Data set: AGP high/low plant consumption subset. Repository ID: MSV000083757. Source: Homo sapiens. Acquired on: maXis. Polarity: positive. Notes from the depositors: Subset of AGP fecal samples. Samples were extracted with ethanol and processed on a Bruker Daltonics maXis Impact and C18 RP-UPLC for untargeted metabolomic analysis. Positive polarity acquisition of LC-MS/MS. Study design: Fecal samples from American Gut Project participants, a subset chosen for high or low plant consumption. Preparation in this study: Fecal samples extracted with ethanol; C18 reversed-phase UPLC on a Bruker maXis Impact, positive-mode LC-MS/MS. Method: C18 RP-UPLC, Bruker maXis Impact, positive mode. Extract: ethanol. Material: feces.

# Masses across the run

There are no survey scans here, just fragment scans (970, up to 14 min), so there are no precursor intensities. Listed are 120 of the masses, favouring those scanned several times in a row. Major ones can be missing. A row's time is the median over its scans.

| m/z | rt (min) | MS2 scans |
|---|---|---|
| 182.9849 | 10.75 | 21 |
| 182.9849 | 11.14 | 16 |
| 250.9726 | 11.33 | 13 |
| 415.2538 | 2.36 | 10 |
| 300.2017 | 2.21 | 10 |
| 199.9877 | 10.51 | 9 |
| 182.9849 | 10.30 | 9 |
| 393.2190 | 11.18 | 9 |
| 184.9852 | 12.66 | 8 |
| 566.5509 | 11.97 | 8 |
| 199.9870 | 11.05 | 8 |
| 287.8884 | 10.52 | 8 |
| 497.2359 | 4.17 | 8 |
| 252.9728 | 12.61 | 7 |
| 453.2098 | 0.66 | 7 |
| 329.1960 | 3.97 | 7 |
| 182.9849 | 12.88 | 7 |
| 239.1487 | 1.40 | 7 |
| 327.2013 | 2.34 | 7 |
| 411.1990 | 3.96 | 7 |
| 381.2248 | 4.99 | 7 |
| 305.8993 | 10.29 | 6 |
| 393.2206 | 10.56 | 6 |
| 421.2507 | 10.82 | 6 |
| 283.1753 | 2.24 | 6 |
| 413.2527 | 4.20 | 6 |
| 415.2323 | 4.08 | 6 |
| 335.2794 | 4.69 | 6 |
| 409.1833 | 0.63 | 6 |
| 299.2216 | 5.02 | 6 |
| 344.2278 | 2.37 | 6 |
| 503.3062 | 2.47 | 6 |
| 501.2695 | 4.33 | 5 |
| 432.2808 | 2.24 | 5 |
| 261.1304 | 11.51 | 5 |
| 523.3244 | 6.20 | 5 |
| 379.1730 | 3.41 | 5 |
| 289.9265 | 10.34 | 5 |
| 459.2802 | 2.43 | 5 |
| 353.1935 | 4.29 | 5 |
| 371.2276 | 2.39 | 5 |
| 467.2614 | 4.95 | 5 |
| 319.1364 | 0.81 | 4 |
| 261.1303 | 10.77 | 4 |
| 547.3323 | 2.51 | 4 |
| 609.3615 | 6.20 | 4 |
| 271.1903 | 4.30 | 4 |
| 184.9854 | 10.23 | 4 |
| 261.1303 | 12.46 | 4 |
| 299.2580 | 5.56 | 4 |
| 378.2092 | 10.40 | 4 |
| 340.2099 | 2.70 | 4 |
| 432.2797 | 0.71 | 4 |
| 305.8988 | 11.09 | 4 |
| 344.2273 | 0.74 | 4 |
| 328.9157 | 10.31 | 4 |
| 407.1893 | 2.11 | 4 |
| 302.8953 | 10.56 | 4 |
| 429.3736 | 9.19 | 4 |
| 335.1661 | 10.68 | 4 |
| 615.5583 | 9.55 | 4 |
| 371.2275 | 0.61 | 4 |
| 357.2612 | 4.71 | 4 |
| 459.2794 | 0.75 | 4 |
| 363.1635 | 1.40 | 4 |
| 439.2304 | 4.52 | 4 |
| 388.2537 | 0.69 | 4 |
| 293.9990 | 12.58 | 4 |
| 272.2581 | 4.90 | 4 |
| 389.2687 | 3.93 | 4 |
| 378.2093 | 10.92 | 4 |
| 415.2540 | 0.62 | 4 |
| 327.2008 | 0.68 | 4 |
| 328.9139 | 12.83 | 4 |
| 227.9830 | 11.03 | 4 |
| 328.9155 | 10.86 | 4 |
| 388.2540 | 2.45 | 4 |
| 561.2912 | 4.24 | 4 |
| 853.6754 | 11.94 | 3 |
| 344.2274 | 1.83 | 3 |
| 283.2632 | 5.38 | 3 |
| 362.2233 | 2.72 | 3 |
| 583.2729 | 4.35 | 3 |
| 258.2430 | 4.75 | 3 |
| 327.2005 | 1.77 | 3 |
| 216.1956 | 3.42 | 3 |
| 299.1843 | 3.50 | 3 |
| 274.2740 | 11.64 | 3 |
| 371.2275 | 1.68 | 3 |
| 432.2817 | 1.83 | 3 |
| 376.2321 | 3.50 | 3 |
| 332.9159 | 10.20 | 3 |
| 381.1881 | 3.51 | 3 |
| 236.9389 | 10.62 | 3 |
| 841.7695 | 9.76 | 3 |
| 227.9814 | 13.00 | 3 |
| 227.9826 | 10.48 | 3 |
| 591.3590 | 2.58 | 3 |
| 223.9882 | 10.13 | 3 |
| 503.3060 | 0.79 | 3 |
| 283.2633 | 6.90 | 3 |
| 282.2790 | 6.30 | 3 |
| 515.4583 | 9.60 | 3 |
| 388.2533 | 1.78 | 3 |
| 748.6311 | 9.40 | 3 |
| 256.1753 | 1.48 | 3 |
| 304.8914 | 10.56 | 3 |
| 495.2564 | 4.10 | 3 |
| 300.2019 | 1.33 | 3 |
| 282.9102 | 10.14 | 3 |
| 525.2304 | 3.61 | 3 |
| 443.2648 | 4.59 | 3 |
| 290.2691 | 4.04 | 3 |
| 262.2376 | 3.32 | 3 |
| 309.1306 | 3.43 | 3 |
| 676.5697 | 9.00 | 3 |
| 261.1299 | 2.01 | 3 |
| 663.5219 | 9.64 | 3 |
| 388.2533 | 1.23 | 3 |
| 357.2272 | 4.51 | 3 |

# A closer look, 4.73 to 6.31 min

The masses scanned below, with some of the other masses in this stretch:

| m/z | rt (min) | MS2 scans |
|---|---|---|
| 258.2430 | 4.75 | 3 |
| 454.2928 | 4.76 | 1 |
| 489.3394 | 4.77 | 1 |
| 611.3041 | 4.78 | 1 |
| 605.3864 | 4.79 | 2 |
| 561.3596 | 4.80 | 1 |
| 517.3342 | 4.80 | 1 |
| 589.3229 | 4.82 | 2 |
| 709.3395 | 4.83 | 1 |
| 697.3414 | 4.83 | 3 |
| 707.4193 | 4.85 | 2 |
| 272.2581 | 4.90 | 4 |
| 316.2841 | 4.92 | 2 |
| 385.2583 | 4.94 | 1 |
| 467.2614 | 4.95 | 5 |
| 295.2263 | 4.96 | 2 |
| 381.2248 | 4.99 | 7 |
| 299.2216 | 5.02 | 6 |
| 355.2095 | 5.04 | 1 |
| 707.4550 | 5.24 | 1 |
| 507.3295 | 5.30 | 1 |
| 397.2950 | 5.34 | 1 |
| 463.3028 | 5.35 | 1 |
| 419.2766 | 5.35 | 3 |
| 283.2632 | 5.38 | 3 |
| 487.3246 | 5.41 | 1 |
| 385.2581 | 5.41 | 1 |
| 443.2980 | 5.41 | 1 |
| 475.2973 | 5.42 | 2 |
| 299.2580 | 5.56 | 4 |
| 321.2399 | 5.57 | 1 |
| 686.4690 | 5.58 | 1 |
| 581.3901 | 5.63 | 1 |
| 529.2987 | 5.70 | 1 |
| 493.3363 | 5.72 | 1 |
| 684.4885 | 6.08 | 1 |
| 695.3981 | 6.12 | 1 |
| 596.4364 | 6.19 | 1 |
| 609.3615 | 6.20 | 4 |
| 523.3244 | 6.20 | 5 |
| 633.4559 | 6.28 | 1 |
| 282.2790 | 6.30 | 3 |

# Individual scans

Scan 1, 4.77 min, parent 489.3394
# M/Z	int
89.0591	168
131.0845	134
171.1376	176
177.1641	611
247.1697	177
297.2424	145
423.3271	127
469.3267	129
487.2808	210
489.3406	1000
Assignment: By mass alone: 171.1376 C10H19O2+, 131.0845 C10H11+, 89.0591 C4H9O2+. Commonly read as 89.0591 (polyethylene glycol unit), though other structures fit.

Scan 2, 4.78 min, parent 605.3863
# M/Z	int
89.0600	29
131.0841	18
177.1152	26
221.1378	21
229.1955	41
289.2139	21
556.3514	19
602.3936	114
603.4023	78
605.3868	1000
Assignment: By mass alone: 131.0841 C10H11+, 89.0600 C4H9O2+. Commonly read as 89.0600 (polyethylene glycol unit), though other structures fit.

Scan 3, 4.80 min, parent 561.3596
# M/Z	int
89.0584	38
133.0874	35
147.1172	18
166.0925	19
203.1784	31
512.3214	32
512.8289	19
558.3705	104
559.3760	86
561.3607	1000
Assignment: By mass alone: 89.0584 C4H9O2+. Commonly read as 89.0584 (polyethylene glycol unit), though other structures fit.

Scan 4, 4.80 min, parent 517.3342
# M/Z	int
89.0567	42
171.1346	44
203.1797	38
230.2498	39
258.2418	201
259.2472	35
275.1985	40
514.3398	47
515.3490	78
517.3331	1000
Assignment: Unknown.

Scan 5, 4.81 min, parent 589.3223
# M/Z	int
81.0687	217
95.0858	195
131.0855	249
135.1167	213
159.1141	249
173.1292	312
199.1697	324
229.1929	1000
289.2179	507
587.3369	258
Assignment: By mass alone: 135.1167 C10H15+, 131.0855 C10H11+, 95.0858 C7H11+, 81.0687 C6H9+.

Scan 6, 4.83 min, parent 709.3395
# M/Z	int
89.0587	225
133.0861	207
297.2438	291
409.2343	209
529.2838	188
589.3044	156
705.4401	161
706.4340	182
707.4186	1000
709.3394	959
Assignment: By mass alone: 89.0587 C4H9O2+. Commonly read as 89.0587 (polyethylene glycol unit), though other structures fit.

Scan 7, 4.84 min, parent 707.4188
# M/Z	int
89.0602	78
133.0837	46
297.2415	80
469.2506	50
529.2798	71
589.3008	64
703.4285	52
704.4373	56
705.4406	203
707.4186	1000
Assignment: Not annotated.

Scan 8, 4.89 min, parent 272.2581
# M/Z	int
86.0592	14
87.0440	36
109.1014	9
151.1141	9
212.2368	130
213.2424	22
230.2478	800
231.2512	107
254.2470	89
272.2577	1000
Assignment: [M+H]+ of C16H33NO2; a weak lead is N-dodecyl-N-(2-hydroxyethyl)acetamide, CCCCCCCCCCCCN(CCO)C(C)=O or something close to it. (p = 0.70).
Peak assignments: m/z 272.2577 precursor; m/z 254.2470 C16H32NO+ (loss of H2O); m/z 230.2478 C14H32NO+ (loss of C2H2O); m/z 212.2368 C14H30N+ (loss of C2H4O2); m/z 87.0440 C4H7O2+

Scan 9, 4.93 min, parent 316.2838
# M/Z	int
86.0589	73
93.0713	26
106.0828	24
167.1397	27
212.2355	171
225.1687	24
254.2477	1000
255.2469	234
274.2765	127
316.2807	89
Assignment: Tentative composition C18H38NO3+. A better scan would help confirm this. (p = 0.82).
Peak assignments: m/z 316.2807 precursor; m/z 254.2477 C16H32NO+ (loss of C2H6O2); m/z 212.2355 C14H30N+; m/z 86.0589 C4H8NO+

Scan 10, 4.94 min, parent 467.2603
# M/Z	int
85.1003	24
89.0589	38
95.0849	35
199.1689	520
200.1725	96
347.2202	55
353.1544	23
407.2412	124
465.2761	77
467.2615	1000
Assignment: Likely formula C23H40O8 ([M+Na]+, ion C23H40NaO8+). (p = 0.84).
Peak assignments: m/z 467.2615 precursor; m/z 407.2412 C23H35O6+; m/z 353.1544 C16H26NaO7+; m/z 347.2202 C21H31O4+; m/z 199.1689 C12H23O2+; m/z 95.0849 C7H11+; m/z 89.0589 C4H9O2+; m/z 85.1003 C6H13+

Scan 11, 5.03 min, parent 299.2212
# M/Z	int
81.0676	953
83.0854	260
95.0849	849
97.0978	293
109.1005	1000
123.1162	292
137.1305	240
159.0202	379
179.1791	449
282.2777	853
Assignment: Ion formula C17H31O4+; adduct and structure open. A better scan would help confirm this. Much of the strong signal is not assigned to this ion.

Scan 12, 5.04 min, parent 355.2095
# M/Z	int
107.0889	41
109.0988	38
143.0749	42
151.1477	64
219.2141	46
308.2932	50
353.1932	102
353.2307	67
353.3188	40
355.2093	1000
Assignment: By mass alone: 151.1477 C11H19+.

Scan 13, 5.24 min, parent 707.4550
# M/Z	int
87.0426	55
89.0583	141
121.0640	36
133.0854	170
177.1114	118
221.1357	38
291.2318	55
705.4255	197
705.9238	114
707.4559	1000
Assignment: Likely formula C36H66O13 ([M+H]+, ion C36H67O13+). (p = 0.75).
Peak assignments: m/z 707.4559 precursor; m/z 291.2318 C19H31O2+; m/z 177.1114 C8H17O4+; m/z 133.0854 C6H13O3+; m/z 121.0640 C8H9O+; m/z 89.0583 C4H9O2+; m/z 87.0426 C4H7O2+
Ranked candidates for C36H66O13 [M+H]+: CCCCCCc1ccc(OCCOCCOCCOCCOCCOCCOCCOCCOCCOCCOCCOCCO)cc1, p=0.43; CCCCCCOCCOCCOCCOCCOCCOCCOCCOCCOCCOCCOCCOCCOc1ccccc1, p=0.05; other, p=0.52

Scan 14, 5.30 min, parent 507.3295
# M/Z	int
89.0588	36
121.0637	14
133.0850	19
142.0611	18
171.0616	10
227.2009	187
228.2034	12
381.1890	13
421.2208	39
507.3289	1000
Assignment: Likely formula C27H48O7 ([M+Na]+, ion C27H48NaO7+).

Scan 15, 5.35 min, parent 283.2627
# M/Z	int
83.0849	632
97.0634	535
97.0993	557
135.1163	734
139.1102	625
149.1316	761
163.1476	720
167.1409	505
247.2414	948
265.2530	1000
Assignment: Ion formula C18H35O2+; adduct and structure open. (p = 1.00).
Peak assignments: m/z 247.2414 C18H31+ (loss of 2 H2O); m/z 149.1316 C11H17+; m/z 139.1102 C9H15O+; m/z 135.1163 C10H15+; m/z 97.0634 C6H9O+; m/z 83.0849 C6H11+

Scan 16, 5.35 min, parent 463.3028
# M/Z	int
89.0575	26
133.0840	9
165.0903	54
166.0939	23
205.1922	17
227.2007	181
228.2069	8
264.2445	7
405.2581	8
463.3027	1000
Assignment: Tentative composition C27H43O6+. Possibly formed in the source.

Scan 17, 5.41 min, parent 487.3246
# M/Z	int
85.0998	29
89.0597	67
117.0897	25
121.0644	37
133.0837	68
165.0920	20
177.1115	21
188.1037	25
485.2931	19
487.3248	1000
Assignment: By mass alone: 121.0644 C8H9O+, 89.0597 C4H9O2+, 85.0998 C6H13+. Commonly read as 89.0597 (polyethylene glycol unit), though other structures fit.

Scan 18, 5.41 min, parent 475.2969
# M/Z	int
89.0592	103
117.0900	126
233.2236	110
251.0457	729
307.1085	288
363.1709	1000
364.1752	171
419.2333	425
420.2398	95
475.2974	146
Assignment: Likely formula C28H43O4P ([M+H]+, ion C28H44O4P+). (p = 0.85).
Peak assignments: m/z 475.2974 precursor; m/z 419.2333 C24H36O4P+ (loss of C4H8); m/z 363.1709 C20H28O4P+; m/z 307.1085 C16H20O4P+; m/z 251.0457 C12H12O4P+

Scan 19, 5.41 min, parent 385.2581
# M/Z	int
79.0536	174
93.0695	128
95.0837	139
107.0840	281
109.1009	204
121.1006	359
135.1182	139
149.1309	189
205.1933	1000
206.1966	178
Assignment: Likely formula C21H36O6 ([M+H]+, ion C21H37O6+). (p = 0.83).
Peak assignments: m/z 205.1933 C15H25+; m/z 149.1309 C11H17+; m/z 121.1006 C9H13+; m/z 109.1009 C8H13+; m/z 107.0840 C8H11+; m/z 93.0695 C7H9+; m/z 79.0536 C6H7+

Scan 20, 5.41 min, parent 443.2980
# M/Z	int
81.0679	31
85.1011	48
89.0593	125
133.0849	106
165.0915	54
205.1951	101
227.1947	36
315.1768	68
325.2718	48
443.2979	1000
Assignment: By mass alone: 89.0593 C4H9O2+, 85.1011 C6H13+. Commonly read as 89.0593 (polyethylene glycol unit), though other structures fit.

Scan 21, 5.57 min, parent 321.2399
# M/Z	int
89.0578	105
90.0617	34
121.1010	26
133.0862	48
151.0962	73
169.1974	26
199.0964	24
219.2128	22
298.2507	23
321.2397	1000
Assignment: Tentative composition C18H34NaO3+. This ion alone may not settle the call.

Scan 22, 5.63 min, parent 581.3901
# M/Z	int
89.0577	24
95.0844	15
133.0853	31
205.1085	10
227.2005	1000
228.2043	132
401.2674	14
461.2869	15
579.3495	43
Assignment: [M+H]+ of C29H56O11; a weak lead is CCCCCCCCCCCC(=O)OCCOCCOCCOCCOCCOCCOCCOCCC(=O)O or something close to it. (p = 0.51).
Peak assignments: m/z 227.2005 C14H27O2+
Ranked candidates for C29H56O11 [M+H]+: CCCCCCCCCCCC(=O)OCCOCCOCCOCCOCCOCCOCCOCCC(=O)O, p=0.35; CCCCCCCCCCCC(=O)OCCOCCOCCOCCOCCOCCOCCOCC(=O)OC, p=0.14; other, p=0.51

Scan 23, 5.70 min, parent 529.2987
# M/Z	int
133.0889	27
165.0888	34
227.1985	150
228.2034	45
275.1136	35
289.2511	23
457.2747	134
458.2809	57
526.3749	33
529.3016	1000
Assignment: Not annotated.

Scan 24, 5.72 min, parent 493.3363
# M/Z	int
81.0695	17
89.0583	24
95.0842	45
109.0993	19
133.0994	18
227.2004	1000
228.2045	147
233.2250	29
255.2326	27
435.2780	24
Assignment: Tentative composition C25H49O9+. (p = 0.89).
Peak assignments: m/z 227.2004 C14H27O2+; m/z 95.0842 C7H11+

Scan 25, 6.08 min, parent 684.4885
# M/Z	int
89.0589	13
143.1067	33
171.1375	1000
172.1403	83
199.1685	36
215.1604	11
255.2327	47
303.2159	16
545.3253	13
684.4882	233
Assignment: Likely formula C34H66O12 ([M+NH4]+, ion C34H70NO12+). (p = 0.81).
Peak assignments: m/z 684.4882 precursor; m/z 171.1375 C10H19O2+
Ranked candidates for C34H66O12 [M+NH4]+: CCCCCCCC(=O)OCCOCCOCCOCCOCCOCCOCCOCCOCCOC(=O)CCCCCCC, p=0.46; CCCCC(CC)C(=O)OCCOCCOCCOCCOCCOCCOCCOCCOCCOC(=O)C(CC)CCCC, p=0.09; CCCCCCCC(=O)OCCOCCOCCOCCOCCOCCOCCOCCOCCOC(=O)C(CC)CCCC, p=0.04; other, p=0.41

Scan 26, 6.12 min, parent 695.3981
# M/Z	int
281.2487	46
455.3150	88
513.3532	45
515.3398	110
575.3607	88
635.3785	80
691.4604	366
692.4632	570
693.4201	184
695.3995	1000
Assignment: Unknown.

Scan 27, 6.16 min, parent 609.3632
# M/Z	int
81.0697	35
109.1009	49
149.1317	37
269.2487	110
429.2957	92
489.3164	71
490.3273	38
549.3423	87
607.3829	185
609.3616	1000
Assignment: Neutral losses: C6H12O6 to 429.2957. By mass alone: 149.1317 C11H17+, 109.1009 C8H13+, 81.0697 C6H9+.

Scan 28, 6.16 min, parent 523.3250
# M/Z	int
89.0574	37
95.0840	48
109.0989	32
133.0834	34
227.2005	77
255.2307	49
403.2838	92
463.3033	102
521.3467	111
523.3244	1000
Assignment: Tentative composition C27H48NaO8+.

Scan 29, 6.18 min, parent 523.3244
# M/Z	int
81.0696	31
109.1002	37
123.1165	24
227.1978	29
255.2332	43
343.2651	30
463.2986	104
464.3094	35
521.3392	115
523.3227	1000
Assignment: Tentative composition C27H48NaO8+. A better scan would help confirm this.

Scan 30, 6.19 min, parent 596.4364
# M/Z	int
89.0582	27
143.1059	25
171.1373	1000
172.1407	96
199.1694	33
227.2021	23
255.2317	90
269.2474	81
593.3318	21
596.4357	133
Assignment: Tentatively CCCCCCCC(=O)OCCOCCOCCOCCOCCOCCOCCOC(=O)CCCCCCC (C30H58O10, [M+NH4]+). (p = 0.51).
Peak assignments: m/z 596.4357 precursor; m/z 269.2474 C17H33O2+; m/z 255.2317 C16H31O2+; m/z 171.1373 C10H19O2+
Ranked candidates for C30H58O10 [M+NH4]+: CCCCCCCC(=O)OCCOCCOCCOCCOCCOCCOCCOC(=O)CCCCCCC, p=0.51; CCCCCCCCCC(=O)OCCOCCOCCOCCOCCOCCOCCOC(=O)CCCCC, p=0.22; CCCCCCCC(=O)OCCOCCOCCOCCOCCOCCOCCOC(=O)C(CC)CCCC, p=0.04; other, p=0.23

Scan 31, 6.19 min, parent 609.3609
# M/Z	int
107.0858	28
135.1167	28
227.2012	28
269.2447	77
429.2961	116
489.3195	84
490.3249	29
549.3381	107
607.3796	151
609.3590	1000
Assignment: Neutral losses: C2H4O2 to 549.3381, C6H12O6 to 429.2961. By mass alone: 135.1167 C10H15+, 107.0858 C8H11+.

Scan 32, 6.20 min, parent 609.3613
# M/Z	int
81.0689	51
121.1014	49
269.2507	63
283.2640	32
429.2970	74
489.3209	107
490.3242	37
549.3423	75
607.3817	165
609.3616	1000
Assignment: Neutral losses: C6H12O6 to 429.2970. By mass alone: 81.0689 C6H9+.

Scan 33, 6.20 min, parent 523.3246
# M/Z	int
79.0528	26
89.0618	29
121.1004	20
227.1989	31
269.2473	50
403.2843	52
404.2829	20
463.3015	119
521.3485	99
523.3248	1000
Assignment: Neutral losses: C2H4O2 to 463.3015. By mass alone: 121.1004 C9H13+.

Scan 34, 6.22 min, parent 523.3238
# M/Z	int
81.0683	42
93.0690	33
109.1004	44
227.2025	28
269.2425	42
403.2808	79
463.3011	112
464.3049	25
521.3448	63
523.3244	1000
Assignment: Tentative composition C27H48NaO8+. A better scan would help confirm this.

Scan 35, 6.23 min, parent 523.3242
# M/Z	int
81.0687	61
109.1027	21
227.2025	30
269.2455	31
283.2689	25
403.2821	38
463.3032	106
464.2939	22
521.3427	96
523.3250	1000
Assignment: By mass alone: 81.0687 C6H9+.

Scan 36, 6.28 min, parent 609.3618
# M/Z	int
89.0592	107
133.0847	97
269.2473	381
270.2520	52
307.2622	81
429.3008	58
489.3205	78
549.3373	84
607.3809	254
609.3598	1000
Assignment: Neutral losses: C2H4O2 to 549.3373. By mass alone: 89.0592 C4H9O2+. Commonly read as 89.0592 (polyethylene glycol unit), though other structures fit.

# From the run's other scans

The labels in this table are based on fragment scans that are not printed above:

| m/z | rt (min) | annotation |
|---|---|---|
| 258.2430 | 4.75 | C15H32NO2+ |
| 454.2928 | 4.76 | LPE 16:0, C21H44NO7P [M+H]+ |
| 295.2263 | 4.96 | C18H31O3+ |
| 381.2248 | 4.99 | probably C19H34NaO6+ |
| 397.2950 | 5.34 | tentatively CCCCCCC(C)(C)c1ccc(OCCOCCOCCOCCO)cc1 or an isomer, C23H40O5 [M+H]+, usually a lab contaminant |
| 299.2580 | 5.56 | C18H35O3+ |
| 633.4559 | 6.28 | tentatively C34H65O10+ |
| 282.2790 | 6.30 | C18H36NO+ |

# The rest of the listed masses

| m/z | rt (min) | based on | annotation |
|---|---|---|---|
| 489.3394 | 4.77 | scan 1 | unknown |
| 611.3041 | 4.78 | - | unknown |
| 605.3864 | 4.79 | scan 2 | unknown |
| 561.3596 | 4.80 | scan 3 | unknown |
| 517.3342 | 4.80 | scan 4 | unknown |
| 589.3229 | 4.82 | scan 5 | unknown |
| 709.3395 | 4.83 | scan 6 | unknown |
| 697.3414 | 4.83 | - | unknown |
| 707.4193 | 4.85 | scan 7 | unknown |
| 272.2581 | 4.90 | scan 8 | tentatively N-dodecyl-N-(2-hydroxyethyl)acetamide or an isomer, C16H33NO2 [M+H]+, usually a lab contaminant |
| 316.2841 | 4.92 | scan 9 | tentatively C18H38NO3+ |
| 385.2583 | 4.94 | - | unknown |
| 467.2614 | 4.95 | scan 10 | probably C23H40O8 [M+Na]+ |
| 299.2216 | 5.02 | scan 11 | probably C17H31O4+ (the spectrum may be mixed) |
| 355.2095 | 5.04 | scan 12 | unknown |
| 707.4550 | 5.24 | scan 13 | probably C36H66O13 [M+H]+ |
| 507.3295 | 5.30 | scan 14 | probably C27H48O7 [M+Na]+ |
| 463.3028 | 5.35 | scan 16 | tentatively C27H43O6+ |
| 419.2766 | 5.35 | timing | probably [M+Na]+ of the molecule that gives 397.2950 (tentatively CCCCCCC(C)(C)c1ccc(OCCOCCOCCOCCO)cc1 or an isomer), usually a lab contaminant |
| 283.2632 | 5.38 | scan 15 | C18H35O2+ |
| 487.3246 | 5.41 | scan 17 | unknown |
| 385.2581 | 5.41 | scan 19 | probably C21H36O6 [M+H]+ |
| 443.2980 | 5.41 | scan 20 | unknown |
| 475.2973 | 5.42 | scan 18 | probably C28H43O4P [M+H]+ |
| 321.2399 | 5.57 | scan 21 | tentatively C18H34NaO3+ |
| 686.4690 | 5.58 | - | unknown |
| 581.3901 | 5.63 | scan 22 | tentatively CCCCCCCCCCCC(=O)OCCOCCOCCOCCOCCOCCOCCOCCC(=O)O or an isomer, C29H56O11 [M+H]+, usually a lab contaminant |
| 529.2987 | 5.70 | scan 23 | unknown |
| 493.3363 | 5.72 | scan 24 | tentatively C25H49O9+ |
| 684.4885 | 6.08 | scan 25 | probably C34H66O12 [M+NH4]+ |
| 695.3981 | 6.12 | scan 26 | unknown |
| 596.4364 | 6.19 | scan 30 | tentatively CCCCCCCC(=O)OCCOCCOCCOCCOCCOCCOCCOC(=O)CCCCCCC, C30H58O10 [M+NH4]+, usually a lab contaminant |
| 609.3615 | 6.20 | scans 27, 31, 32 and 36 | unknown |
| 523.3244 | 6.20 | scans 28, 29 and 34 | tentatively C27H48NaO8+ |

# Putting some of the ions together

- At 5.34 min, 2 masses probably come from one molecule, tentatively CCCCCCC(C)(C)c1ccc(OCCOCCOCCOCCO)cc1 or an isomer (C23H40O5), usually a lab contaminant: 397.2950 [M+H]+ and 419.2766 [M+Na]+.